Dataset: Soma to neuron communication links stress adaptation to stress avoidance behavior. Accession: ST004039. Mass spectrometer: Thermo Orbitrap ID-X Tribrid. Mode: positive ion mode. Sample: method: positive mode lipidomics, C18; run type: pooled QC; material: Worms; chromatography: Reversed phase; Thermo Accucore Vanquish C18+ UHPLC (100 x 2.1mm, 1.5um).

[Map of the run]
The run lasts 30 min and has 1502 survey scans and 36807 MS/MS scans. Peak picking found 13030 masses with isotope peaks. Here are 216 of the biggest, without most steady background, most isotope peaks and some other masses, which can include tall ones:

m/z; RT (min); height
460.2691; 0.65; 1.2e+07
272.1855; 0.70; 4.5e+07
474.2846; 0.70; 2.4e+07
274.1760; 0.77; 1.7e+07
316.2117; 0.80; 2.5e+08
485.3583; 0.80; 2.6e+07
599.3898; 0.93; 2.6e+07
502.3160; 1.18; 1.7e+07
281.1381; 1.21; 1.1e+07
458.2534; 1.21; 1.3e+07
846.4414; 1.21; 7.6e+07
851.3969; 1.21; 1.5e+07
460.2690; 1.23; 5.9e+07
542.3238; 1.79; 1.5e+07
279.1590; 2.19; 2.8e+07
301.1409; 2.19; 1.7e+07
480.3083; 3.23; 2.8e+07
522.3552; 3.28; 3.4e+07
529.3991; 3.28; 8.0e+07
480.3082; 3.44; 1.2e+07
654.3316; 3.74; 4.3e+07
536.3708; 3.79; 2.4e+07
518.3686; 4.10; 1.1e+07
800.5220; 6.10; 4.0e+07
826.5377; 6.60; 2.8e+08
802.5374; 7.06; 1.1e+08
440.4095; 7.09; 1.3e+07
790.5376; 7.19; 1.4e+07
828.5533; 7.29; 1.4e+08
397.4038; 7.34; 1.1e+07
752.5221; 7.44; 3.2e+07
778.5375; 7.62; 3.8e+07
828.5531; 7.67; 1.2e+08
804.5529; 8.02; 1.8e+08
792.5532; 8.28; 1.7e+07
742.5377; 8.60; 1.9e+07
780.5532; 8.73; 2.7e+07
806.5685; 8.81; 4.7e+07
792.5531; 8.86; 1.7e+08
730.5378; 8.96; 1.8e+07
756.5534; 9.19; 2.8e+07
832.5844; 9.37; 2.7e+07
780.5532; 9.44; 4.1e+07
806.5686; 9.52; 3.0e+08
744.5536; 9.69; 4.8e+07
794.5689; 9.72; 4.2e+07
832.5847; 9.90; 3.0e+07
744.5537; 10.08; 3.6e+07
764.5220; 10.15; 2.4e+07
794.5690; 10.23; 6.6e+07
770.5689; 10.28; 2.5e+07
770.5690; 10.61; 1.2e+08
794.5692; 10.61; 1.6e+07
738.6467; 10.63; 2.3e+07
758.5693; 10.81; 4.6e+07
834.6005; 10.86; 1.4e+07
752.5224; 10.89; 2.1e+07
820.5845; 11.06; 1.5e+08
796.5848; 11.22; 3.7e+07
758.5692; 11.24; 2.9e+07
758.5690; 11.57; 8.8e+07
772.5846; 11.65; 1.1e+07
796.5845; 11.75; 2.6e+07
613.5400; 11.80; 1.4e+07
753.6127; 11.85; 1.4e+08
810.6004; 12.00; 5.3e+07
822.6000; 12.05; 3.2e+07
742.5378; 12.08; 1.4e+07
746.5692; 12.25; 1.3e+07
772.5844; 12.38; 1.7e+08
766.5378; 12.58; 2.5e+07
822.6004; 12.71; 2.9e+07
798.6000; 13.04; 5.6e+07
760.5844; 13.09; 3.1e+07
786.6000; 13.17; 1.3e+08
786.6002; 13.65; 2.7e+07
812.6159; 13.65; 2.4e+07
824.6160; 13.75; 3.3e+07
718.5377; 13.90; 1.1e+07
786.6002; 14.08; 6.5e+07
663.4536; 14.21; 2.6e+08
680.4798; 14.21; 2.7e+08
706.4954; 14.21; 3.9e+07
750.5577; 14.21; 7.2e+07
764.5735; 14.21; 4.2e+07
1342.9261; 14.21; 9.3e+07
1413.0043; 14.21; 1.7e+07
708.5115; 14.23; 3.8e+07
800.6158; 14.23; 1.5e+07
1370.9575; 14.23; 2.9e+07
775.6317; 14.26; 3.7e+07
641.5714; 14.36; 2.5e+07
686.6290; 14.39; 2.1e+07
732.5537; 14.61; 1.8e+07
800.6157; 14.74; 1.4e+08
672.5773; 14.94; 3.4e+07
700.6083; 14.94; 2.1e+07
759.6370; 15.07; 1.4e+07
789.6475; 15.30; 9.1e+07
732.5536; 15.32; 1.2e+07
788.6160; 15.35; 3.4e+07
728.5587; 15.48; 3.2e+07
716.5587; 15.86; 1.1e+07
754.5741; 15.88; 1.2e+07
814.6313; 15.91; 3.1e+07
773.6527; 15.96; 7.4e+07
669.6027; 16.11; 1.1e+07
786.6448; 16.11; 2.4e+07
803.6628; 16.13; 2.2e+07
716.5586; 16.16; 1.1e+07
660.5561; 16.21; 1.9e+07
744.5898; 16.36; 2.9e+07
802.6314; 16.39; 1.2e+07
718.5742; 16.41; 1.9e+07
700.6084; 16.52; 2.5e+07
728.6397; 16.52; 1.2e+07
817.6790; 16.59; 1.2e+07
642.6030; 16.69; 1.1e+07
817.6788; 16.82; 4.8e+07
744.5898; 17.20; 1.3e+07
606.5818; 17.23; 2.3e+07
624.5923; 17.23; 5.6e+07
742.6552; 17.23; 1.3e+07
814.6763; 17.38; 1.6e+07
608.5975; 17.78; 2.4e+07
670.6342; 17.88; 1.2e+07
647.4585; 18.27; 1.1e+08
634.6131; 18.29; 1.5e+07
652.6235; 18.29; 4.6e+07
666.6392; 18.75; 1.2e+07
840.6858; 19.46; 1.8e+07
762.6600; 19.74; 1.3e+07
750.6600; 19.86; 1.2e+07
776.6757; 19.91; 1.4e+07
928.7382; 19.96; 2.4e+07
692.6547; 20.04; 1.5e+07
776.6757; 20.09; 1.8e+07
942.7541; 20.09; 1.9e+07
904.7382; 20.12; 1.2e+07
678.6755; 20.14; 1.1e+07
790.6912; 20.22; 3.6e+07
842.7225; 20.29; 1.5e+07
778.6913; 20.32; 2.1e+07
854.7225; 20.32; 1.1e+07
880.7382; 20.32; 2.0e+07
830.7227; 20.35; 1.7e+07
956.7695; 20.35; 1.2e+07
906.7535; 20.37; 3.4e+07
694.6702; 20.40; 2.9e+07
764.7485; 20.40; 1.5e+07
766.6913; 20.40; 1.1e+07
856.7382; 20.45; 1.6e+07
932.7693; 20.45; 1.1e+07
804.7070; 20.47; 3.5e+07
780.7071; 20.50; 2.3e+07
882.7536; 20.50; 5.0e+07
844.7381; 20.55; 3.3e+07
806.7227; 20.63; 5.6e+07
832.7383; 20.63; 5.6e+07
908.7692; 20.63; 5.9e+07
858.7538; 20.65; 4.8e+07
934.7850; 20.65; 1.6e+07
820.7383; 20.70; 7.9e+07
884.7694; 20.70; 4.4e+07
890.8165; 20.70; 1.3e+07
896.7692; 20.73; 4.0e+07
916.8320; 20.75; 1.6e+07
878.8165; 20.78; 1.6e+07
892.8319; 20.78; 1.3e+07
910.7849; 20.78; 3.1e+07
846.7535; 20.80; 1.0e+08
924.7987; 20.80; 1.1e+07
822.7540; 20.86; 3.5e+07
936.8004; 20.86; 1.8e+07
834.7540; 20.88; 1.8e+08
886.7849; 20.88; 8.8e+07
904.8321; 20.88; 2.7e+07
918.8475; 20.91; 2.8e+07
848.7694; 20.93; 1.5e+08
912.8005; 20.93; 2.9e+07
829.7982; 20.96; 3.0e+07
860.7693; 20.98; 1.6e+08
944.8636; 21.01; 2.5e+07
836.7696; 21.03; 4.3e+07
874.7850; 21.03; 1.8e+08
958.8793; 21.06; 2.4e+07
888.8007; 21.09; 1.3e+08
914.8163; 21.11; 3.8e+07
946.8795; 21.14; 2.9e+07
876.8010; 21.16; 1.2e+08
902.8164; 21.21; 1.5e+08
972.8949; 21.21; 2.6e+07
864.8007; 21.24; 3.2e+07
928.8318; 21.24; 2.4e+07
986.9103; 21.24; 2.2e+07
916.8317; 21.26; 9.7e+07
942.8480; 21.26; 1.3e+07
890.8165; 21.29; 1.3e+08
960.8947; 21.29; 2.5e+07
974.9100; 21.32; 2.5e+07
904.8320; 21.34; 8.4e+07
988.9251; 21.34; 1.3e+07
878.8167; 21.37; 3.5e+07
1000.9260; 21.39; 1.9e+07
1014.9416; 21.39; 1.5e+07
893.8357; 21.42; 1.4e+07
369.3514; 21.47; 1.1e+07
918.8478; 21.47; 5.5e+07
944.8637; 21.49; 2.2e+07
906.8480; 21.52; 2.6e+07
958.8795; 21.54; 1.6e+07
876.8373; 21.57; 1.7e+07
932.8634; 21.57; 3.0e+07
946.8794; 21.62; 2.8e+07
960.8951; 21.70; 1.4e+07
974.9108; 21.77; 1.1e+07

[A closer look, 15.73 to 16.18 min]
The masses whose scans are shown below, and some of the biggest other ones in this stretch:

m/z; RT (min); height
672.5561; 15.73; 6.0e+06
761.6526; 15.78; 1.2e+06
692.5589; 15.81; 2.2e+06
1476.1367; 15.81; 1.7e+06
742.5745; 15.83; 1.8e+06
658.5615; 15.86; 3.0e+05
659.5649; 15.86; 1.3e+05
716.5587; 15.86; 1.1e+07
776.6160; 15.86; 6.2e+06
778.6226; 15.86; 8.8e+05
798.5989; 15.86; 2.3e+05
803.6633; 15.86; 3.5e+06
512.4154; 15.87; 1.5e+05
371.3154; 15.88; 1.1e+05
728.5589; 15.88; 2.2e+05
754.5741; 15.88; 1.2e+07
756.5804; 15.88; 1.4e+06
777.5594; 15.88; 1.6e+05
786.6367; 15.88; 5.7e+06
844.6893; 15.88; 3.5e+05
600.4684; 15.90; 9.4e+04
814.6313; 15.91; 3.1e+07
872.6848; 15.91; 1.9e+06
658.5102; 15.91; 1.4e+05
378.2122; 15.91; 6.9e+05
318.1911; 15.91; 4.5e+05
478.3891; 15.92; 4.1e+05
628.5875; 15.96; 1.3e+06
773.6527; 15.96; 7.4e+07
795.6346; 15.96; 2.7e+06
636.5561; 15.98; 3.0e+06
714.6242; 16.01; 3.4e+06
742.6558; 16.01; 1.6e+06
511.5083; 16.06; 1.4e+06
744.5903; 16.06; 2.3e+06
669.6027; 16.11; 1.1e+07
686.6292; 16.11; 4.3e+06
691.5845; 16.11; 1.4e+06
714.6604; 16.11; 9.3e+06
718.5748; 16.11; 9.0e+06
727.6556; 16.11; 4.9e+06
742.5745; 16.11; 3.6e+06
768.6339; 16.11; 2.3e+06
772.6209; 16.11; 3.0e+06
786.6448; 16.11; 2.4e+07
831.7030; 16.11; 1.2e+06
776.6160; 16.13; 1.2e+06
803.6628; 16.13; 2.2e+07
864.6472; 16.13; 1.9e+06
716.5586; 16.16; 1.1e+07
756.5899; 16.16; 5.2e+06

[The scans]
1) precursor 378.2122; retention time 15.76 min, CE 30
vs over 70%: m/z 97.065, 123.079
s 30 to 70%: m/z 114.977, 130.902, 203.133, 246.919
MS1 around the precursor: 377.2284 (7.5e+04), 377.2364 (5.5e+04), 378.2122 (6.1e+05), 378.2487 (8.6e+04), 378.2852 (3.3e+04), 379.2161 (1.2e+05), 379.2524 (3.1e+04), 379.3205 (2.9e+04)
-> Composition C17H32NO8+; not identified further. This scan alone may not settle the call. Some main peaks are unassigned, so the spectrum may be mixed.

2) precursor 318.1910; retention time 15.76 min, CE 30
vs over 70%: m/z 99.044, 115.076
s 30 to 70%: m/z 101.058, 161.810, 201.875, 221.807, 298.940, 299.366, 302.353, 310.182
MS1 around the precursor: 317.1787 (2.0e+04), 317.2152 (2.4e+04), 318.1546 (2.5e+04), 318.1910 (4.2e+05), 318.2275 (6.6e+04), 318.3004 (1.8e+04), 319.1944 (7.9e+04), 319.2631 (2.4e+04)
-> Best ion formula, uncertain: C15H28NO6+. This scan alone may not settle the call. Some main peaks are unassigned, so the spectrum may be mixed.

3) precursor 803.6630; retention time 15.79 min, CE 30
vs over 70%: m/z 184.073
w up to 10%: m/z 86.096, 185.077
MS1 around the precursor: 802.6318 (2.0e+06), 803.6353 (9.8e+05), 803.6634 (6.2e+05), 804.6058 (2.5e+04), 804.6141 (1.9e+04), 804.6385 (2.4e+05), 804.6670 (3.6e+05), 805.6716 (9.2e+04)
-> Best ion formula, uncertain: C45H92N2O7P+. Confidence 0.72. The spectrum may be mixed.
Peak formulas, by exact mass: 184.073: C5H15NO4P+

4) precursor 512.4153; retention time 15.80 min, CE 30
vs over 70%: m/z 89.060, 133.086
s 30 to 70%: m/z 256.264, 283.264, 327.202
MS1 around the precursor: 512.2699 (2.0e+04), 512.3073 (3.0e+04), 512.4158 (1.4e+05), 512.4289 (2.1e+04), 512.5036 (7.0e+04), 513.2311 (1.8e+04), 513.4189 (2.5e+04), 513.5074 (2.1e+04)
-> Best ion formula, uncertain: C26H58NO8+. Confidence 0.89. Class: Organooxygen compounds.
Peak formulas, by exact mass: 89.060: C4H9O2+; 133.086: C6H13O3+; 256.264: C16H34NO+; 327.202: C14H31O8+

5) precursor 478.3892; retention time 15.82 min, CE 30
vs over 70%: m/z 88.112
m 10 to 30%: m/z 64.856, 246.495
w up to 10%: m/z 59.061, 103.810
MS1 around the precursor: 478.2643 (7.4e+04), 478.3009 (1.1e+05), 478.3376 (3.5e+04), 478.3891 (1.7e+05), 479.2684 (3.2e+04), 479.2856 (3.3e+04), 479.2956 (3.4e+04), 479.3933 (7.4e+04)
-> Best ion formula, uncertain: C29H52NO4+. Confidence 0.76. The spectrum may be mixed.
Peak formulas, by exact mass: 88.112: C5H14N+

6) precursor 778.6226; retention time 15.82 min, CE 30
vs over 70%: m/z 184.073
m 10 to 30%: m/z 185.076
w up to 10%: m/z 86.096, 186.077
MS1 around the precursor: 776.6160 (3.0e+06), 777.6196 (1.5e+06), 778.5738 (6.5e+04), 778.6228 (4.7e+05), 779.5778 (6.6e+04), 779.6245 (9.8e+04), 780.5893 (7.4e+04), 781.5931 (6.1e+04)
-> Probably PC 35:0, C43H86NO8P, as [M+H]+. The selected precursor is its M+2 isotope peak. Confidence 0.87.

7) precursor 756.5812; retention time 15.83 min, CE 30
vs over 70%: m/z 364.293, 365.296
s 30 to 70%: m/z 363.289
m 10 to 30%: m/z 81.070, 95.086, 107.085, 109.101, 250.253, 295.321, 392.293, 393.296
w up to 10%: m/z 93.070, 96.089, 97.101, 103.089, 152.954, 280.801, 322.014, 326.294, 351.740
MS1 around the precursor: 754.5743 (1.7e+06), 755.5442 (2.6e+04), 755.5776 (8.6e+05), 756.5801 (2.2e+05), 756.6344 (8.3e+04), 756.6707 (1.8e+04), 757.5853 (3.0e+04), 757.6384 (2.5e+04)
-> Low-mass fragments fit 109.101 C8H13+, 107.085 C8H11+, 97.101 C7H13+, 95.086 C7H11+, 93.070 C7H9+, 81.070 C6H9+.

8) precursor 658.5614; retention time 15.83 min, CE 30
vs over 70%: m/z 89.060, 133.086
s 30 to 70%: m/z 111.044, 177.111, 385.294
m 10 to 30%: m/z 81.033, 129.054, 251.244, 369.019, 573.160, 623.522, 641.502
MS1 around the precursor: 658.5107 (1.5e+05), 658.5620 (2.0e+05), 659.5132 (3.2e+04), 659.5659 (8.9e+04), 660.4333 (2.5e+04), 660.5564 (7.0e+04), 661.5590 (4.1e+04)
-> C38H76NO7+; most likely C38H72O7 as [M+NH4]+. No structure assigned. Confidence 0.84.
Possible structures for C38H72O7 [M+NH4]+ (probability): 0.07 CCCCCCCCCCCCCCCC(=O)OCC(OC(=O)CCCCCCCCCCCCCCC)C1OCC(O)C1O (in silico); 0.06 CC(C)CCCCCCCCCCCCC(=O)OCC(OC(=O)CCCCCCCCCCCCC(C)C)C1OCC(O)C1O (in silico); 0.04 CCCCCCCCCCCCCCCC(=O)OC(CO)C1OCC(O)C1OC(=O)CCCCCCCCCCCCCCC; 0.83 none of these
Peak formulas, by exact mass: 81.033: C5H5O+; 111.044: C6H7O2+; 129.054: C6H9O3+; 385.294: C22H41O5+; 623.522: C38H71O6+ loss of H2O + NH3

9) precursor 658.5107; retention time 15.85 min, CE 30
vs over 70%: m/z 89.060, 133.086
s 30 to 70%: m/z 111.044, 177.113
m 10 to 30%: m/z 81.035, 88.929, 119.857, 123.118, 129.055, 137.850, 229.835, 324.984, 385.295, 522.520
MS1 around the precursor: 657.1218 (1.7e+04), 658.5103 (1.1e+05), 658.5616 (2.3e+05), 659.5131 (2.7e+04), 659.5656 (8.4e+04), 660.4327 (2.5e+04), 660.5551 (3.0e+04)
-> C33H72NO11+; most likely C33H68O11 as [M+NH4]+. No structure assigned. Confidence 0.78. Class: Organooxygen compounds. This scan alone may not settle the call. The spectrum may be mixed.
Possible structures for C33H68O11 [M+NH4]+ (probability): 0.18 C13-Alcohol-10-ethoxylate, CCCCCCCCCCCCCOCCOCCOCCOCCOCCOCCOCCOCCOCCOCCO; 0.82 none of these
Peak formulas, by exact mass: 89.060: C4H9O2+; 111.044: C6H7O2+; 129.055: C6H9O3+; 133.086: C6H13O3+; 177.113: C8H17O4+

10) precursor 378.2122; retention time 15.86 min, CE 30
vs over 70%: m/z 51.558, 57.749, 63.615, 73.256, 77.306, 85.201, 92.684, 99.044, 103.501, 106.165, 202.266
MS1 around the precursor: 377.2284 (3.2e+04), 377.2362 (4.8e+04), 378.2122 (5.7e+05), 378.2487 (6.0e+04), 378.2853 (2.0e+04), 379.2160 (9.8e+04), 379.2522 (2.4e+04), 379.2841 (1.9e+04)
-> Composition C17H32NO8+; not identified further. This scan alone may not settle the call. Some main peaks are unassigned, so the spectrum may be mixed.

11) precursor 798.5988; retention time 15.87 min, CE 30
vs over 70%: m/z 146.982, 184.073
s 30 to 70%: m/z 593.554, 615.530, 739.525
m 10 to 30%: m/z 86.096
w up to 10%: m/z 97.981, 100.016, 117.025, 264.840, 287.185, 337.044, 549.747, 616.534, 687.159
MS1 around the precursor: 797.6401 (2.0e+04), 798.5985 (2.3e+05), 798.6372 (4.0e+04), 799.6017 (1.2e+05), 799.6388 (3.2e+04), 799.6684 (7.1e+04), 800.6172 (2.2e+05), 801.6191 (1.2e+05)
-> C45H85NO8P+; most likely C45H84NO8P as [M+H]+. No structure assigned. This scan alone may not settle the call. Confidence 0.92.
Peak formulas, by exact mass: 86.096: C5H12N+; 184.073: C5H15NO4P+; 287.185: C15H27O5+; 593.554: C41H71NO+•; 739.525: C42H76O8P+ loss of C3H9N

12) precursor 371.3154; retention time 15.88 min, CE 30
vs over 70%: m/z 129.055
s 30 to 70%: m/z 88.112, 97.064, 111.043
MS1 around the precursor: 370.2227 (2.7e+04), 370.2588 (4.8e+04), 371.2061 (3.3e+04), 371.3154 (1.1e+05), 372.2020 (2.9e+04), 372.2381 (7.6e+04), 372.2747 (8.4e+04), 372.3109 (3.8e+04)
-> Best ion formula, uncertain: C22H43O4+. Confidence 0.89.
Peak formulas, by exact mass: 97.064: C6H9O+; 111.043: C6H7O2+; 129.055: C6H9O3+

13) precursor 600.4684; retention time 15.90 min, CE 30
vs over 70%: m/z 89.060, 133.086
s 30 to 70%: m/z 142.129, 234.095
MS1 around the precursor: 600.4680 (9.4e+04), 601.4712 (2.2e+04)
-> Tentatively Polidocanol, CCCCCCCCCCCCOCCOCCOCCOCCOCCOCCOCCOCCOCCO or a related isomer (C30H62O10, [M+NH4]+). Confidence 0.67.
Possible structures for C30H62O10 [M+NH4]+ (probability): 0.32 Polidocanol, CCCCCCCCCCCCOCCOCCOCCOCCOCCOCCOCCOCCOCCO; 0.05 CCCCCCOCCOCCOCCOCCOCCOCCOCCOCCOCCOCCCCCC; 0.05 CCCCCCCOCCOCCOCCOCCOCCOCCOCCOCCOCCOCCCCC; 0.58 none of these
Peak formulas, by exact mass: 89.060: C4H9O2+; 133.086: C6H13O3+

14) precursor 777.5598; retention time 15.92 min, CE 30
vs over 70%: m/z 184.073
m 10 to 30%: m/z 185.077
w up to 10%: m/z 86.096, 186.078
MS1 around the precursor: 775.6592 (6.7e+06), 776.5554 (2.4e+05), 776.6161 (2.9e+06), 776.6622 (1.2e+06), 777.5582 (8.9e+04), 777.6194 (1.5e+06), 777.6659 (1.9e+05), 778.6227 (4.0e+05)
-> Composition C45H79NO7P+; not identified further. Confidence 0.91. Class: Glycerophospholipids. The selected precursor is its M+1 isotope peak. The spectrum may be mixed.

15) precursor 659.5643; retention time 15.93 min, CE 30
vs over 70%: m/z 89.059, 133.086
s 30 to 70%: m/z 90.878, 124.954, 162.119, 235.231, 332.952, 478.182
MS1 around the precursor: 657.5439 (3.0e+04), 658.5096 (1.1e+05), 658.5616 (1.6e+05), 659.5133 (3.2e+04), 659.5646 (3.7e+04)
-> Best ion formula, uncertain: C38H76NO7+. The selected precursor is its M+1 isotope peak.

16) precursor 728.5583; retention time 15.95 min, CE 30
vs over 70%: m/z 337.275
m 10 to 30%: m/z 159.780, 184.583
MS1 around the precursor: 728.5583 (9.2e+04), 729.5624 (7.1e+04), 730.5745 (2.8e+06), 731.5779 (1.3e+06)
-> Best ion formula, uncertain: C41H79NO7P+. Confidence 0.81. Class: Glycerophospholipids. This scan alone may not settle the call.
Peak formulas, by exact mass: 337.275: C24H35N+•

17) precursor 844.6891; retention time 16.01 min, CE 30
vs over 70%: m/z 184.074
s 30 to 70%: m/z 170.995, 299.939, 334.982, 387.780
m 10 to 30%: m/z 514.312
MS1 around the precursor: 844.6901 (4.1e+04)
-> Best ion formula, uncertain: C47H95N3O7P+. This ion alone may not settle the call.

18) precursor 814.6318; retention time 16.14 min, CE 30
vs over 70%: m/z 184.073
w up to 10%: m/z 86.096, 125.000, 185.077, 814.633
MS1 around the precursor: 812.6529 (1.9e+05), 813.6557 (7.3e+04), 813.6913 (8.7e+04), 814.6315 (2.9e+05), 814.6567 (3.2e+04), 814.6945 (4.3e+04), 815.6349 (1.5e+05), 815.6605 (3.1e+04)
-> [M+H]+ of PC 38:2, C46H88NO8P (rule-based lipid annotation).
Peak formulas, by exact mass: 184.073: C5H15NO4P+; 814.633: C46H89NO8P+ precursor

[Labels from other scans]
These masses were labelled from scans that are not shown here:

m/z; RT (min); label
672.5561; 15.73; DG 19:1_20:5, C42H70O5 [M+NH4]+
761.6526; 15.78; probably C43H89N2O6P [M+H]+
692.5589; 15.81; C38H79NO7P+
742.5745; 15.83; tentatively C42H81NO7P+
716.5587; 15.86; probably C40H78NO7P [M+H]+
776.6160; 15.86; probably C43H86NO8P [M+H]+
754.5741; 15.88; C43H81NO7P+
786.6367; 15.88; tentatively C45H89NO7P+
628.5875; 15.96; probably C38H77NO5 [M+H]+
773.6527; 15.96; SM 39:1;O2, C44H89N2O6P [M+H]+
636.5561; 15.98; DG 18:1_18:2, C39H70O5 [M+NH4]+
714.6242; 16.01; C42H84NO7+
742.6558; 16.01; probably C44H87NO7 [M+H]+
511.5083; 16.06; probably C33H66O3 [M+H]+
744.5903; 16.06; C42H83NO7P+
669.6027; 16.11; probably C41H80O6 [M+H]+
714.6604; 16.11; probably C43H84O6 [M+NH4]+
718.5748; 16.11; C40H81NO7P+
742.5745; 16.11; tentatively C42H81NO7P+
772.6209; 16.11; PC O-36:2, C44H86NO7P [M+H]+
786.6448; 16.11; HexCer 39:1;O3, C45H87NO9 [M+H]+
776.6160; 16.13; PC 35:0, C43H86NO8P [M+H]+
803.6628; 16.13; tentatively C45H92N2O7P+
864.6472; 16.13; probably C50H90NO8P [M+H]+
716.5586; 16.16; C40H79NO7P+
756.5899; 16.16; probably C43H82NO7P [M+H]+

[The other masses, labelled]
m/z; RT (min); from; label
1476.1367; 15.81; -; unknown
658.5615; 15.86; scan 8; probably C38H72O7 [M+NH4]+
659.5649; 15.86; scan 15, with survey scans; probably an isotope peak of 658.5615
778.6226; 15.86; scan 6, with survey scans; probably an isotope peak of 776.6160
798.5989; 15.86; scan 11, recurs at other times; probably C45H84NO8P [M+H]+ (perhaps background, or a peak's tail)
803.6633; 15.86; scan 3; tentatively C45H92N2O7P+ (the spectrum may be mixed)
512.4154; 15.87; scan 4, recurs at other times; tentatively C26H58NO8+ (perhaps background, or a peak's tail)
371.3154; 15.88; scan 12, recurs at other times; tentatively C22H43O4+ (perhaps background, or a peak's tail)
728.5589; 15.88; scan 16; tentatively C41H79NO7P+
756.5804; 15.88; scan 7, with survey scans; probably an isotope peak of 754.5741
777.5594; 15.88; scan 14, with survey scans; probably an isotope peak of 776.5561
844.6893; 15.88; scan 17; tentatively C47H95N3O7P+
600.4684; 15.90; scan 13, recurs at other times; tentatively Polidocanol or an isomer, C30H62O10 [M+NH4]+, usually a lab contaminant (perhaps background, or a peak's tail)
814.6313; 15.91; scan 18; PC 38:2, C46H88NO8P [M+H]+
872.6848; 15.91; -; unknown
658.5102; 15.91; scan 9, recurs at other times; probably C33H68O11 [M+NH4]+ (the spectrum may be mixed) (perhaps background, or a peak's tail)
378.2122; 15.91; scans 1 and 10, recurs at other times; probably C17H32NO8+ (the spectrum may be mixed) (perhaps background, or a peak's tail)
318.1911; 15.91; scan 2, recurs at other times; tentatively C15H28NO6+ (the spectrum may be mixed) (perhaps background, or a peak's tail)
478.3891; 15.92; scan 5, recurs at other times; tentatively C29H52NO4+ (the spectrum may be mixed) (perhaps background, or a peak's tail)
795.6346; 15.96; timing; probably [M+Na]+ of the molecule that gives 773.6527 (SM 39:1;O2)
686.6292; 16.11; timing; probably [M+NH4]+ of the molecule that gives 669.6027 (C41H80O6)
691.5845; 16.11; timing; probably [M+Na]+ of the molecule that gives 669.6027 (C41H80O6)
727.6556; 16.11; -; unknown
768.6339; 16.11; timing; probably [M+H-H2O]+ of the molecule that gives 786.6448 (HexCer 39:1;O3)
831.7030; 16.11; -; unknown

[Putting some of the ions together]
- At 15.96 min, 2 masses probably come from one molecule, SM 39:1;O2 (C44H89N2O6P): 773.6527 [M+H]+ and 795.6346 [M+Na]+.
- At 16.11 min, 2 masses probably come from one molecule, HexCer 39:1;O3 (C45H87NO9): 786.6448 [M+H]+ and 768.6339 [M+H-H2O]+.
- At 16.11 min, 3 masses probably come from one molecule, C41H80O6: 669.6027 [M+H]+, 691.5845 [M+Na]+ and 686.6292 [M+NH4]+.